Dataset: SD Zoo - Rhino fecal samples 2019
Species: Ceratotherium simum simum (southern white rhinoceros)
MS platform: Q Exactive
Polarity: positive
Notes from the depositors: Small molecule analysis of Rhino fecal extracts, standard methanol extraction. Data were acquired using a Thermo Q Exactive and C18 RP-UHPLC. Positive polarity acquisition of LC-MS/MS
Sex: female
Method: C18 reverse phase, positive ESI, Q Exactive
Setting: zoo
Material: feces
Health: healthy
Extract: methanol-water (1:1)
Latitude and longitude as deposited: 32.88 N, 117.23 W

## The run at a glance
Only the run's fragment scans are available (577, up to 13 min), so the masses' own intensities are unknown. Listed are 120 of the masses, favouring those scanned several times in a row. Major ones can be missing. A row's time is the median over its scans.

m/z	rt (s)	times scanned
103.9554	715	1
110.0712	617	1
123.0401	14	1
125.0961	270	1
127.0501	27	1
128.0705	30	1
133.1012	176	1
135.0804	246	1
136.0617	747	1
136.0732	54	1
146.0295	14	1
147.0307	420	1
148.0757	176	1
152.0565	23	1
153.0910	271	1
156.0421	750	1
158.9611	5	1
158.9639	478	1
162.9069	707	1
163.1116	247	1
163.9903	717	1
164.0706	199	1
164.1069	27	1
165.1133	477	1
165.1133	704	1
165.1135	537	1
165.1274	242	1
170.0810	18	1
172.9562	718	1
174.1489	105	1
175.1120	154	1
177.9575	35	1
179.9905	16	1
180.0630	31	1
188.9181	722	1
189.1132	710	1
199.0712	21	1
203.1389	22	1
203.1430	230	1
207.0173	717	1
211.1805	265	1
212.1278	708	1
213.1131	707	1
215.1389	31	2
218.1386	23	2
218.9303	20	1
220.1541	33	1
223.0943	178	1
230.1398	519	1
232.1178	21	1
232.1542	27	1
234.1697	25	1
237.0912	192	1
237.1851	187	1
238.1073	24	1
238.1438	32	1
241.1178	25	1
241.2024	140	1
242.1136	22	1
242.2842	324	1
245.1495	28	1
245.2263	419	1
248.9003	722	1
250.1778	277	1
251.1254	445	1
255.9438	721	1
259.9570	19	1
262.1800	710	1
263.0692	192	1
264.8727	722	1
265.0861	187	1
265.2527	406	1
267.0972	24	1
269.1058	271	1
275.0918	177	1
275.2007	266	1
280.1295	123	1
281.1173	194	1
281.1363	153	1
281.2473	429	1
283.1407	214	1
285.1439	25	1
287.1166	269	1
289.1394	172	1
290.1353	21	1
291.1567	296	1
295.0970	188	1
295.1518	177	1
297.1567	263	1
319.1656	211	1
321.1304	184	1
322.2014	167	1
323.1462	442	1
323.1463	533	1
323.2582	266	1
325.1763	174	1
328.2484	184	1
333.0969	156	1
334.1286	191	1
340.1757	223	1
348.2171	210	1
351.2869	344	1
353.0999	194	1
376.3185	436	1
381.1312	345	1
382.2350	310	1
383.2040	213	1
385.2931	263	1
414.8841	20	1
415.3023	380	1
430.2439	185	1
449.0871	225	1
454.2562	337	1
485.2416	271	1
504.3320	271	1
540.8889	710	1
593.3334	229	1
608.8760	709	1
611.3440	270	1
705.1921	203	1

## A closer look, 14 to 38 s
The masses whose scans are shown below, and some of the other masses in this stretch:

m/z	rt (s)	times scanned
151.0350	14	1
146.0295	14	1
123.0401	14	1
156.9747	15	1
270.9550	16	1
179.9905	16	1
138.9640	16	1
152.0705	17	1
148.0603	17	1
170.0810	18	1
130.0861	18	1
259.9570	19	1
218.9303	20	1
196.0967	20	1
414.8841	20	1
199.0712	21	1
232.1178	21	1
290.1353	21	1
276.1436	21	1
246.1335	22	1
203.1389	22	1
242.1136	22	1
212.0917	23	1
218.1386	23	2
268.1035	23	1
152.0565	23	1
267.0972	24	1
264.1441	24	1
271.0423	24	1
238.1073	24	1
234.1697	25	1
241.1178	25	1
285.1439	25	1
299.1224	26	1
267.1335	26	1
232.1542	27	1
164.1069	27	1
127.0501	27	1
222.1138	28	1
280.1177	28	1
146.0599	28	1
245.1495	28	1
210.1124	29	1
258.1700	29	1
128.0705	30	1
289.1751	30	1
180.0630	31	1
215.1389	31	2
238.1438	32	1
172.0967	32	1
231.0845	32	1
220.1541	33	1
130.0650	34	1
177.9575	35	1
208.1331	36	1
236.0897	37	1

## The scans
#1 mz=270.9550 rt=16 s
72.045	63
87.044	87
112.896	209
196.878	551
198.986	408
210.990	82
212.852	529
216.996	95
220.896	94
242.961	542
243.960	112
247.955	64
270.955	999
Likely inorganic or metal-containing ion.

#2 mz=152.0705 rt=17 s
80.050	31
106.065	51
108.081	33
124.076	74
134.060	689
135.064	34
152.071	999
Composition C8H10NO2+; not identified further.
Peak assignments: 152.071: C8H10NO2+ (precursor) | 134.060: C8H8NO+ (H2O lost) | 124.076: C7H10NO+ (CO lost) | 108.081: C7H10N+ (CO2 lost) | 106.065: C7H8N+ (CH2O2 lost) | 80.050: C5H6N+ (C3H4O2 lost)

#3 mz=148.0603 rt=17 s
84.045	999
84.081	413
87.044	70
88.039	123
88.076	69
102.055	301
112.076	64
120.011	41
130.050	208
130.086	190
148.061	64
C5H9NO4, [M+H]+: glutamic acid or an isomer (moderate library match). C(=O)(O)C(N)CCC(=O)O. Belongs to Organic acids and derivatives > Carboxylic acids and derivatives.
Peak assignments: 148.061: C5H10NO4+ (precursor) | 130.050: C5H8NO3+ (H2O lost) | 102.055: C4H8NO2+ (CH2O2 lost) | 84.045: C4H6NO+ (CH2O2 + H2O lost)

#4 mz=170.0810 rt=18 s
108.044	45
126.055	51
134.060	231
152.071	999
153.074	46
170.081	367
Composition C8H12NO3+; not identified further. Likely class: Pyridines and derivatives.
Peak assignments: 170.081: C8H12NO3+ (precursor) | 152.071: C8H10NO2+ (H2O lost) | 134.060: C8H8NO+ (2 H2O lost) | 126.055: C6H8NO2+ (C2H4O lost) | 108.044: C6H6NO+ (C2H6O2 lost)

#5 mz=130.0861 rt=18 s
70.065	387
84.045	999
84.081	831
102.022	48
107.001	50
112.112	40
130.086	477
Composition C6H12NO2+; not identified further. Likely class: Carboxylic acids and derivatives.
Peak assignments: 130.086: C6H12NO2+ (precursor) | 84.081: C5H10N+ (CH2O2 lost) | 84.045: C4H6NO+ (C2H6O lost) | 70.065: C4H8N+ (C2H4O2 lost)

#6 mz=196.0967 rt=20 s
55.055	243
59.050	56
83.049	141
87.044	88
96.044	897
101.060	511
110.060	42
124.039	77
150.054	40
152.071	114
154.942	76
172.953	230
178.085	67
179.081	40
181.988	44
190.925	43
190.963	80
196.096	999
Composition C10H14NO3+; not identified further.
Peak assignments: 196.096: C10H14NO3+ (precursor) | 178.085: C10H12NO2+ (H2O lost) | 152.071: C8H10NO2+ (C2H4O lost) | 150.054: C8H8NO2+ (C2H6O lost) | 124.039: C6H6NO2+ (C4H8O lost) | 110.060: C6H8NO+ (C4H6O2 lost) | 101.060: C5H9O2+ (C5H5NO lost) | 96.044: C5H6NO+ | 87.044: C4H7O2+ | 83.049: C5H7O+ | 59.050: C3H7O+ | 55.055: C4H7+

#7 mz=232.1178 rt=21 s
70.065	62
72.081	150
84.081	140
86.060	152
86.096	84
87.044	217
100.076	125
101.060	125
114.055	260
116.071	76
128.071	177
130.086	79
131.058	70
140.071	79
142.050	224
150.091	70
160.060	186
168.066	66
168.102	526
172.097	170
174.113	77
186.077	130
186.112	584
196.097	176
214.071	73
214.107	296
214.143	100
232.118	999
Composition C10H18NO5+; not identified further. Likely class: Carboxylic acids and derivatives.
Peak assignments: 232.118: C10H18NO5+ (precursor) | 214.107: C10H16NO4+ (H2O lost) | 196.097: C10H14NO3+ (2 H2O lost) | 186.112: C9H16NO3+ (CH2O2 lost) | 186.077: C8H12NO4+ (C2H6O lost) | 174.113: C8H16NO3+ (C2H2O2 lost) | 172.097: C8H14NO3+ (C2H4O2 lost) | 168.102: C9H14NO2+ (CH2O2 + H2O lost) | 168.066: C8H10NO3+ | 160.060: C6H10NO4+ (C4H8O lost) | 150.091: C9H12NO+ | 142.050: C6H8NO3+ (C4H10O2 lost) | 140.071: C7H10NO2+ (C3H8O3 lost) | 130.086: C6H12NO2+ | 128.071: C6H10NO2+ | 116.071: C5H10NO2+ | 114.055: C5H8NO2+ | 101.060: C5H9O2+ | 100.076: C5H10NO+ | 87.044: C4H7O2+ | 86.096: C5H12N+ | 86.060: C4H8NO+ | 84.081: C5H10N+ | 72.081: C4H10N+ | 70.065: C4H8N+
Candidates, with the chance of each: CC(C)C(NCC(=O)C(O)C(O)CO)C(=O)O as [M+H-H2O]+: 8% | CC(C)C(C(=O)O)N1CC(O)CC1C(=O)O as [M+H]+: 5% | other: 87%

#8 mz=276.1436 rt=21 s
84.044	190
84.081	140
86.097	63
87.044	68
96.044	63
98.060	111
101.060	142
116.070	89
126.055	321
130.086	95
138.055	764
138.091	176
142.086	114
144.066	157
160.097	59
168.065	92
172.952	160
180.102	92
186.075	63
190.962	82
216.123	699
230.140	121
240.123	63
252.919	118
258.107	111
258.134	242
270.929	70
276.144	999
Composition C12H22NO6+; not identified further.
Peak assignments: 276.144: C12H22NO6+ (precursor) | 258.134: C12H20NO5+ (H2O lost) | 240.123: C12H18NO4+ (2 H2O lost) | 216.123: C10H18NO4+ (C2H4O2 lost) | 180.102: C10H14NO2+ | 160.097: C7H14NO3+ | 144.066: C6H10NO3+ | 142.086: C7H12NO2+ | 138.091: C8H12NO+ | 138.055: C7H8NO2+ | 130.086: C6H12NO2+ | 126.055: C6H8NO2+ | 116.070: C5H10NO2+ | 101.060: C5H9O2+ | 98.060: C5H8NO+ | 96.044: C5H6NO+ | 87.044: C4H7O2+ | 86.097: C5H12N+ | 84.081: C5H10N+ | 84.044: C4H6NO+

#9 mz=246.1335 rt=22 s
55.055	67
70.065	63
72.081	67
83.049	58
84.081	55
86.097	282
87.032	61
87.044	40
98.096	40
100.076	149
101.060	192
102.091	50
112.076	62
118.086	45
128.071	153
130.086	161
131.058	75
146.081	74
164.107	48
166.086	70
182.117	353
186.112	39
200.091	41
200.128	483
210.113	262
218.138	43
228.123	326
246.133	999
Composition C11H20NO5+; not identified further. Likely class: Carboxylic acids and derivatives.
Peak assignments: 246.133: C11H20NO5+ (precursor) | 228.123: C11H18NO4+ (H2O lost) | 218.138: C10H20NO4+ (CO lost) | 210.113: C11H16NO3+ (2 H2O lost) | 200.128: C10H18NO3+ (CH2O2 lost) | 200.091: C9H14NO4+ (C2H6O lost) | 186.112: C9H16NO3+ (C2H4O2 lost) | 182.117: C10H16NO2+ (CH2O2 + H2O lost) | 166.086: C9H12NO2+ | 164.107: C10H14NO+ | 146.081: C6H12NO3+ | 130.086: C6H12NO2+ | 128.071: C6H10NO2+ | 118.086: C5H12NO2+ | 112.076: C6H10NO+ | 102.091: C5H12NO+ | 101.060: C5H9O2+ | 100.076: C5H10NO+ | 98.096: C6H12N+ | 87.044: C4H7O2+ | 86.097: C5H12N+ | 84.081: C5H10N+ | 83.049: C5H7O+ | 72.081: C4H10N+ | 70.065: C4H8N+ | 55.055: C4H7+

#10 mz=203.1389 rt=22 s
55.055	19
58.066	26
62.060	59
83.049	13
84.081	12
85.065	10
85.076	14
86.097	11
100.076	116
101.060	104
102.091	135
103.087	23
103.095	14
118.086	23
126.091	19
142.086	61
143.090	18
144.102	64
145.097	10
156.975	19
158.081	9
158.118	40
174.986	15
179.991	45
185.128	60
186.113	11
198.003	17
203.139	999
Composition C9H19N2O3+; not identified further.
Peak assignments: 203.139: C9H19N2O3+ (precursor) | 186.113: C9H16NO3+ (NH3 lost) | 185.128: C9H17N2O2+ (H2O lost) | 158.118: C8H16NO2+ (CH3NO lost) | 158.081: C7H12NO3+ (C2H7N lost) | 145.097: C6H13N2O2+ (C3H6O lost) | 144.102: C7H14NO2+ (C2H5NO lost) | 142.086: C7H12NO2+ (C2H7NO lost) | 126.091: C7H12NO+ (C2H7NO2 lost) | 118.086: C5H12NO2+ (C4H7NO lost) | 103.087: C4H11N2O+ | 102.091: C5H12NO+ | 101.060: C5H9O2+ | 100.076: C5H10NO+ | 86.097: C5H12N+ | 85.076: C4H9N2+ | 85.065: C5H9O+ | 84.081: C5H10N+ | 83.049: C5H7O+ | 62.060: C2H8NO+ | 58.066: C3H8N+ | 55.055: C4H7+

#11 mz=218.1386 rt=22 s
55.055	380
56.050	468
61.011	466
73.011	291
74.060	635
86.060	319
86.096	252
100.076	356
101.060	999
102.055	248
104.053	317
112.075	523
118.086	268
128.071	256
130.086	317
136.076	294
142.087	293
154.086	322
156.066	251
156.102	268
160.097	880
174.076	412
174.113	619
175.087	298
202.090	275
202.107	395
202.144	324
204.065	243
Composition C10H20NO4+; not identified further.
Peak assignments: 202.107: C9H16NO4+ (CH4 lost) | 174.113: C8H16NO3+ (C2H4O lost) | 174.076: C7H12NO4+ (C3H8 lost) | 160.097: C7H14NO3+ (C3H6O lost) | 156.102: C8H14NO2+ (C2H6O2 lost) | 156.066: C7H10NO3+ | 154.086: C8H12NO2+ | 142.087: C7H12NO2+ (C3H8O2 lost) | 136.076: C8H10NO+ | 130.086: C6H12NO2+ (C4H8O2 lost) | 128.071: C6H10NO2+ (C4H10O2 lost) | 118.086: C5H12NO2+ | 112.075: C6H10NO+ | 102.055: C4H8NO2+ | 101.060: C5H9O2+ | 100.076: C5H10NO+ | 86.096: C5H12N+ | 86.060: C4H8NO+ | 74.060: C3H8NO+ | 56.050: C3H6N+ | 55.055: C4H7+

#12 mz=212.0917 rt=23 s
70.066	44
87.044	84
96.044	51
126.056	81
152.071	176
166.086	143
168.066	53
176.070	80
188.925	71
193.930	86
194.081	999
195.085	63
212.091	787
Composition C10H14NO4+; not identified further.
Peak assignments: 212.091: C10H14NO4+ (precursor) | 194.081: C10H12NO3+ (H2O lost) | 176.070: C10H10NO2+ (2 H2O lost) | 168.066: C8H10NO3+ (C2H4O lost) | 166.086: C9H12NO2+ (CH2O2 lost) | 152.071: C8H10NO2+ (C2H4O2 lost) | 126.056: C6H8NO2+ (C4H6O2 lost) | 96.044: C5H6NO+ | 87.044: C4H7O2+

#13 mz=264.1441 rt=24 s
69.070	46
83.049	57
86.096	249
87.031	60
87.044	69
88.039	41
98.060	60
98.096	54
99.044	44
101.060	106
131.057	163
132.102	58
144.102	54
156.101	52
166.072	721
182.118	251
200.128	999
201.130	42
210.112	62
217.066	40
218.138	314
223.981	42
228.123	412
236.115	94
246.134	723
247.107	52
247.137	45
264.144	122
Likely formula C11H21NO6 ([M+H]+, ion C11H22NO6+). Likely class: Carboxylic acids and derivatives.
Peak assignments: 264.144: C11H22NO6+ (precursor) | 246.134: C11H20NO5+ (H2O lost) | 228.123: C11H18NO4+ (2 H2O lost) | 218.138: C10H20NO4+ (CH2O2 lost) | 210.112: C11H16NO3+ (3 H2O lost) | 200.128: C10H18NO3+ (CH2O2 + H2O lost) | 182.118: C10H16NO2+ | 156.101: C8H14NO2+ | 144.102: C7H14NO2+ | 132.102: C6H14NO2+ | 101.060: C5H9O2+ | 99.044: C5H7O2+ | 98.096: C6H12N+ | 98.060: C5H8NO+ | 88.039: C3H6NO2+ | 87.044: C4H7O2+ | 86.096: C5H12N+ | 83.049: C5H7O+ | 69.070: C5H9+
Candidates for C11H21NO6 [M+H]+, with the chance of each: CC(C)CC(NCC(=O)C(O)C(O)CO)C(=O)O: 19% | CC(C)CC(NCC1(O)OCC(O)C1O)C(=O)O (in silico): 6% | other: 75%

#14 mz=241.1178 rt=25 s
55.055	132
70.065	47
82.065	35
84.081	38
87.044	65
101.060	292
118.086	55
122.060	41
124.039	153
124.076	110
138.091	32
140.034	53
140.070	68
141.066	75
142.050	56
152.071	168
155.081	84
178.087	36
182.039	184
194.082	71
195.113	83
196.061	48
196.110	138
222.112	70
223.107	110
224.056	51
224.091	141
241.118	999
Composition C11H17N2O4+; not identified further.
Peak assignments: 241.118: C11H17N2O4+ (precursor) | 196.061: C9H10NO4+ (C2H7N lost) | 195.113: C10H15N2O2+ (CH2O2 lost) | 194.082: C10H12NO3+ (CH5NO lost) | 178.087: C10H12NO2+ (CH5NO2 lost) | 155.081: C7H11N2O2+ (C4H6O2 lost) | 152.071: C8H10NO2+ (C3H7NO2 lost) | 142.050: C6H8NO3+ (C5H9NO lost) | 141.066: C6H9N2O2+ | 140.070: C7H10NO2+ | 140.034: C6H6NO3+ | 138.091: C8H12NO+ | 124.076: C7H10NO+ | 124.039: C6H6NO2+ | 122.060: C7H8NO+ | 118.086: C5H12NO2+ | 101.060: C5H9O2+ | 87.044: C4H7O2+ | 84.081: C5H10N+ | 82.065: C5H8N+ | 70.065: C4H8N+ | 55.055: C4H7+

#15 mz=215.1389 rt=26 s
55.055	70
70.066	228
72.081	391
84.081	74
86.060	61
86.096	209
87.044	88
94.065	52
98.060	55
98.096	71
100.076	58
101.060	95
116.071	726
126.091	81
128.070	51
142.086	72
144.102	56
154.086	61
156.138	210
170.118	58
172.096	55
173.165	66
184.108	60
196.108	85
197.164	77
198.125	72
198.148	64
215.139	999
Likely formula C10H18N2O3 ([M+H]+, ion C10H19N2O3+). Likely class: Carboxylic acids and derivatives.
Peak assignments: 215.139: C10H19N2O3+ (precursor) | 170.118: C9H16NO2+ (CH3NO lost) | 156.138: C9H18NO+ (CHNO2 lost) | 154.086: C8H12NO2+ (C2H7NO lost) | 144.102: C7H14NO2+ (C3H5NO lost) | 142.086: C7H12NO2+ (C3H7NO lost) | 128.070: C6H10NO2+ (C4H9NO lost) | 126.091: C7H12NO+ (C3H7NO2 lost) | 116.071: C5H10NO2+ (C5H9NO lost) | 101.060: C5H9O2+ | 100.076: C5H10NO+ | 98.096: C6H12N+ | 98.060: C5H8NO+ | 94.065: C6H8N+ | 87.044: C4H7O2+ | 86.096: C5H12N+ | 86.060: C4H8NO+ | 84.081: C5H10N+ | 72.081: C4H10N+ | 70.066: C4H8N+ | 55.055: C4H7+
Candidates for C10H18N2O3 [M+H]+, with the chance of each: Valylproline, CC(C)C(N)C(=O)N1CCCC1C(=O)O: 22% | other: 78%

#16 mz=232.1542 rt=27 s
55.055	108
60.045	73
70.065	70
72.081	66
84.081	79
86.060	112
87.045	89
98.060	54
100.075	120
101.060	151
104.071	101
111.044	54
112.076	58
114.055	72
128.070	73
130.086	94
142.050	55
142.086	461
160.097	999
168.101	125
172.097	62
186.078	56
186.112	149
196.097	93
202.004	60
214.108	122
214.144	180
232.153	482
Composition C11H22NO4+; not identified further.
Peak assignments: 232.153: C11H22NO4+ (precursor) | 214.144: C11H20NO3+ (H2O lost) | 186.112: C9H16NO3+ (C2H6O lost) | 172.097: C8H14NO3+ (C3H8O lost) | 168.101: C9H14NO2+ | 160.097: C7H14NO3+ (C4H8O lost) | 142.086: C7H12NO2+ (C4H10O2 lost) | 130.086: C6H12NO2+ | 128.070: C6H10NO2+ | 114.055: C5H8NO2+ | 112.076: C6H10NO+ | 111.044: C6H7O2+ | 104.071: C4H10NO2+ | 101.060: C5H9O2+ | 100.075: C5H10NO+ | 98.060: C5H8NO+ | 87.045: C4H7O2+ | 86.060: C4H8NO+ | 84.081: C5H10N+ | 72.081: C4H10N+ | 70.065: C4H8N+ | 60.045: C2H6NO+ | 55.055: C4H7+

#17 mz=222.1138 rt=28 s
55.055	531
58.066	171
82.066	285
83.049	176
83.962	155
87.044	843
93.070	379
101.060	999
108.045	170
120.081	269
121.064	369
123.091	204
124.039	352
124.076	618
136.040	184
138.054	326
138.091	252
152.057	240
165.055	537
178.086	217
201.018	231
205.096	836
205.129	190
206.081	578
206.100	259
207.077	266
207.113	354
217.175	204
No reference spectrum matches. Formula: undetermined. By mass alone: 138.091 C8H12NO+, 124.076 C7H10NO+, 124.039 C6H6NO2+, 121.064 C8H9O+, 120.081 C8H10N+, 101.060 C5H9O2+, 93.070 C7H9+, 87.044 C4H7O2+, 83.049 C5H7O+, 82.066 C5H8N+, 55.055 C4H7+. Often a marker: 120.081 (phenylalanine immonium); isomers are possible.

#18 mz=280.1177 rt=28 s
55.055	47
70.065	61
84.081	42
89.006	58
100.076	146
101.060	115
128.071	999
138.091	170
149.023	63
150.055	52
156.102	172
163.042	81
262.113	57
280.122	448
Likely formula C14H17NO5 ([M+H]+, ion C14H18NO5+).
Peak assignments: 156.102: C8H14NO2+ | 150.055: C8H8NO2+ | 149.023: C8H5O3+ | 138.091: C8H12NO+ | 128.071: C6H10NO2+ | 101.060: C5H9O2+ | 100.076: C5H10NO+ | 84.081: C5H10N+ | 70.065: C4H8N+ | 55.055: C4H7+

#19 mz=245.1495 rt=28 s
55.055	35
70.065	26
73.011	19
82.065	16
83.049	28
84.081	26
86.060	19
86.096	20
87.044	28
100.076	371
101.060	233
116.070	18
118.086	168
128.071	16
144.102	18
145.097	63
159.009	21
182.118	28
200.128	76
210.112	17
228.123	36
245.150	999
Composition C11H21N2O4+; not identified further. Likely class: Carboxylic acids and derivatives.
Peak assignments: 245.150: C11H21N2O4+ (precursor) | 228.123: C11H18NO4+ (NH3 lost) | 210.112: C11H16NO3+ (H2O + NH3 lost) | 200.128: C10H18NO3+ (CH3NO lost) | 182.118: C10H16NO2+ (CH5NO2 lost) | 145.097: C6H13N2O2+ | 144.102: C7H14NO2+ | 128.071: C6H10NO2+ | 118.086: C5H12NO2+ | 116.070: C5H10NO2+ | 101.060: C5H9O2+ | 100.076: C5H10NO+ | 87.044: C4H7O2+ | 86.096: C5H12N+ | 86.060: C4H8NO+ | 84.081: C5H10N+ | 83.049: C5H7O+ | 82.065: C5H8N+ | 70.065: C4H8N+ | 55.055: C4H7+

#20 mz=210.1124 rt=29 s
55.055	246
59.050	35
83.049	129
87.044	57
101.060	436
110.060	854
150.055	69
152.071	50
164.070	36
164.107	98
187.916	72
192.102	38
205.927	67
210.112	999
Composition C11H16NO3+; not identified further.
Peak assignments: 210.112: C11H16NO3+ (precursor) | 192.102: C11H14NO2+ (H2O lost) | 164.107: C10H14NO+ (CH2O2 lost) | 164.070: C9H10NO2+ (C2H6O lost) | 152.071: C8H10NO2+ (C3H6O lost) | 150.055: C8H8NO2+ (C3H8O lost) | 110.060: C6H8NO+ | 101.060: C5H9O2+ | 87.044: C4H7O2+ | 83.049: C5H7O+ | 59.050: C3H7O+ | 55.055: C4H7+
Candidates for C11H15NO3 [M+H]+, with the chance of each: 5-(4-methyl-2-oxo-1-pyridinyl)pentanoic acid, Cc1ccn(CCCCC(=O)O)c(=O)c1: 6% | 5-(3-methyl-2-oxo-1-pyridinyl)pentanoic acid, Cc1cccn(CCCCC(=O)O)c1=O: 4% | other: 90%

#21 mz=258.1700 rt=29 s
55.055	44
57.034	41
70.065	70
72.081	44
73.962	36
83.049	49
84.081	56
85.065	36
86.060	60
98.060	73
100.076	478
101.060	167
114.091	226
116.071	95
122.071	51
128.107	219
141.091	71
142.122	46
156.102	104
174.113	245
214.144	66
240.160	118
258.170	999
Composition C13H24NO4+; not identified further.
Peak assignments: 258.170: C13H24NO4+ (precursor) | 240.160: C13H22NO3+ (H2O lost) | 214.144: C11H20NO3+ (C2H4O lost) | 174.113: C8H16NO3+ (C5H8O lost) | 156.102: C8H14NO2+ | 141.091: C8H13O2+ | 128.107: C7H14NO+ | 116.071: C5H10NO2+ | 114.091: C6H12NO+ | 101.060: C5H9O2+ | 100.076: C5H10NO+ | 98.060: C5H8NO+ | 86.060: C4H8NO+ | 85.065: C5H9O+ | 84.081: C5H10N+ | 83.049: C5H7O+ | 72.081: C4H10N+ | 70.065: C4H8N+ | 57.034: C3H5O+ | 55.055: C4H7+

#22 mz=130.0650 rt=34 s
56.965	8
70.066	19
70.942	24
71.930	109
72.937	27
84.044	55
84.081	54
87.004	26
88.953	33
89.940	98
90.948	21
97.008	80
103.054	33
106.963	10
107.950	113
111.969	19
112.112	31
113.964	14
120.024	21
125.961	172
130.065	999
Tentative composition C9H8N+.

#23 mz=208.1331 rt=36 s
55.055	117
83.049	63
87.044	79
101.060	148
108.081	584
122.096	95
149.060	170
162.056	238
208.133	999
Composition C12H18NO2+; not identified further.
Peak assignments: 208.133: C12H18NO2+ (precursor) | 149.060: C9H9O2+ (C3H9N lost) | 122.096: C8H12N+ (C4H6O2 lost) | 108.081: C7H10N+ | 101.060: C5H9O2+ | 87.044: C4H7O2+ | 83.049: C5H7O+ | 55.055: C4H7+

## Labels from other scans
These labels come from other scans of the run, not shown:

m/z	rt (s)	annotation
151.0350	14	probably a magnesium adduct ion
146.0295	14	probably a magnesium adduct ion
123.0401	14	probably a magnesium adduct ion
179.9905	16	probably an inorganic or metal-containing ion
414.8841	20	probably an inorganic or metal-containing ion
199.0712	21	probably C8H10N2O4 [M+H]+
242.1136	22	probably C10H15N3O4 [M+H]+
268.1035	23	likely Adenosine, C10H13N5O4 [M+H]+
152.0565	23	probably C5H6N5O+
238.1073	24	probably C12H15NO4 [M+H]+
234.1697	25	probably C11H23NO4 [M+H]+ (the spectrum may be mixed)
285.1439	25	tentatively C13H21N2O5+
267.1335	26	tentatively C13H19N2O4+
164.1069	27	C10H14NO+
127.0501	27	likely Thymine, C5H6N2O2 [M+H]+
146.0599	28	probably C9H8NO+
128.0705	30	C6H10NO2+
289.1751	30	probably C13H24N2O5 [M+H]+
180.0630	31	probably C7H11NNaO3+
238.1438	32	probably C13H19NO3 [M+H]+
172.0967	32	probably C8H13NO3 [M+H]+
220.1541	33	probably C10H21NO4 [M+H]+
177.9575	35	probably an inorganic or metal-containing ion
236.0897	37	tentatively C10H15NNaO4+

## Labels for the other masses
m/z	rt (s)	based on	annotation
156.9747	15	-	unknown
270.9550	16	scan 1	probably an inorganic or metal-containing ion
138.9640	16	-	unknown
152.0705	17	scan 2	C8H10NO2+
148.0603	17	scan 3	tentatively glutamic acid or an isomer, C5H9NO4 [M+H]+
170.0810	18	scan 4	C8H12NO3+
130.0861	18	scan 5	C6H12NO2+
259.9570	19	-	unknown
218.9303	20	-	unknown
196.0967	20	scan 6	C10H14NO3+
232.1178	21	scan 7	C10H18NO5+
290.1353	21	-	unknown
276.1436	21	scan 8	C12H22NO6+
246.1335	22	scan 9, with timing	probably [M+H-H2O]+ of the molecule that gives 264.1441 (C11H21NO6)
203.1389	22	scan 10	C9H19N2O3+
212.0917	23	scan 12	C10H14NO4+
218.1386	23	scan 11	C10H20NO4+
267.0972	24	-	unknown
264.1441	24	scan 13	probably C11H21NO6 [M+H]+
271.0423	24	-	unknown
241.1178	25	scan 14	C11H17N2O4+
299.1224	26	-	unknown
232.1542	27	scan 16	C11H22NO4+
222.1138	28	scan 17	unknown
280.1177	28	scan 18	probably C14H17NO5 [M+H]+
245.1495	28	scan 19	C11H21N2O4+
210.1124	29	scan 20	C11H16NO3+
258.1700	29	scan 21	C13H24NO4+
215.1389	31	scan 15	probably C10H18N2O3 [M+H]+
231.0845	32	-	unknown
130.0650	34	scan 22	tentatively C9H8N+
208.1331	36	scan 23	C12H18NO2+

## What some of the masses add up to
- At 24 s, 2 masses probably come from one molecule, C11H21NO6: 264.1441 [M+H]+ and 246.1335 [M+H-H2O]+.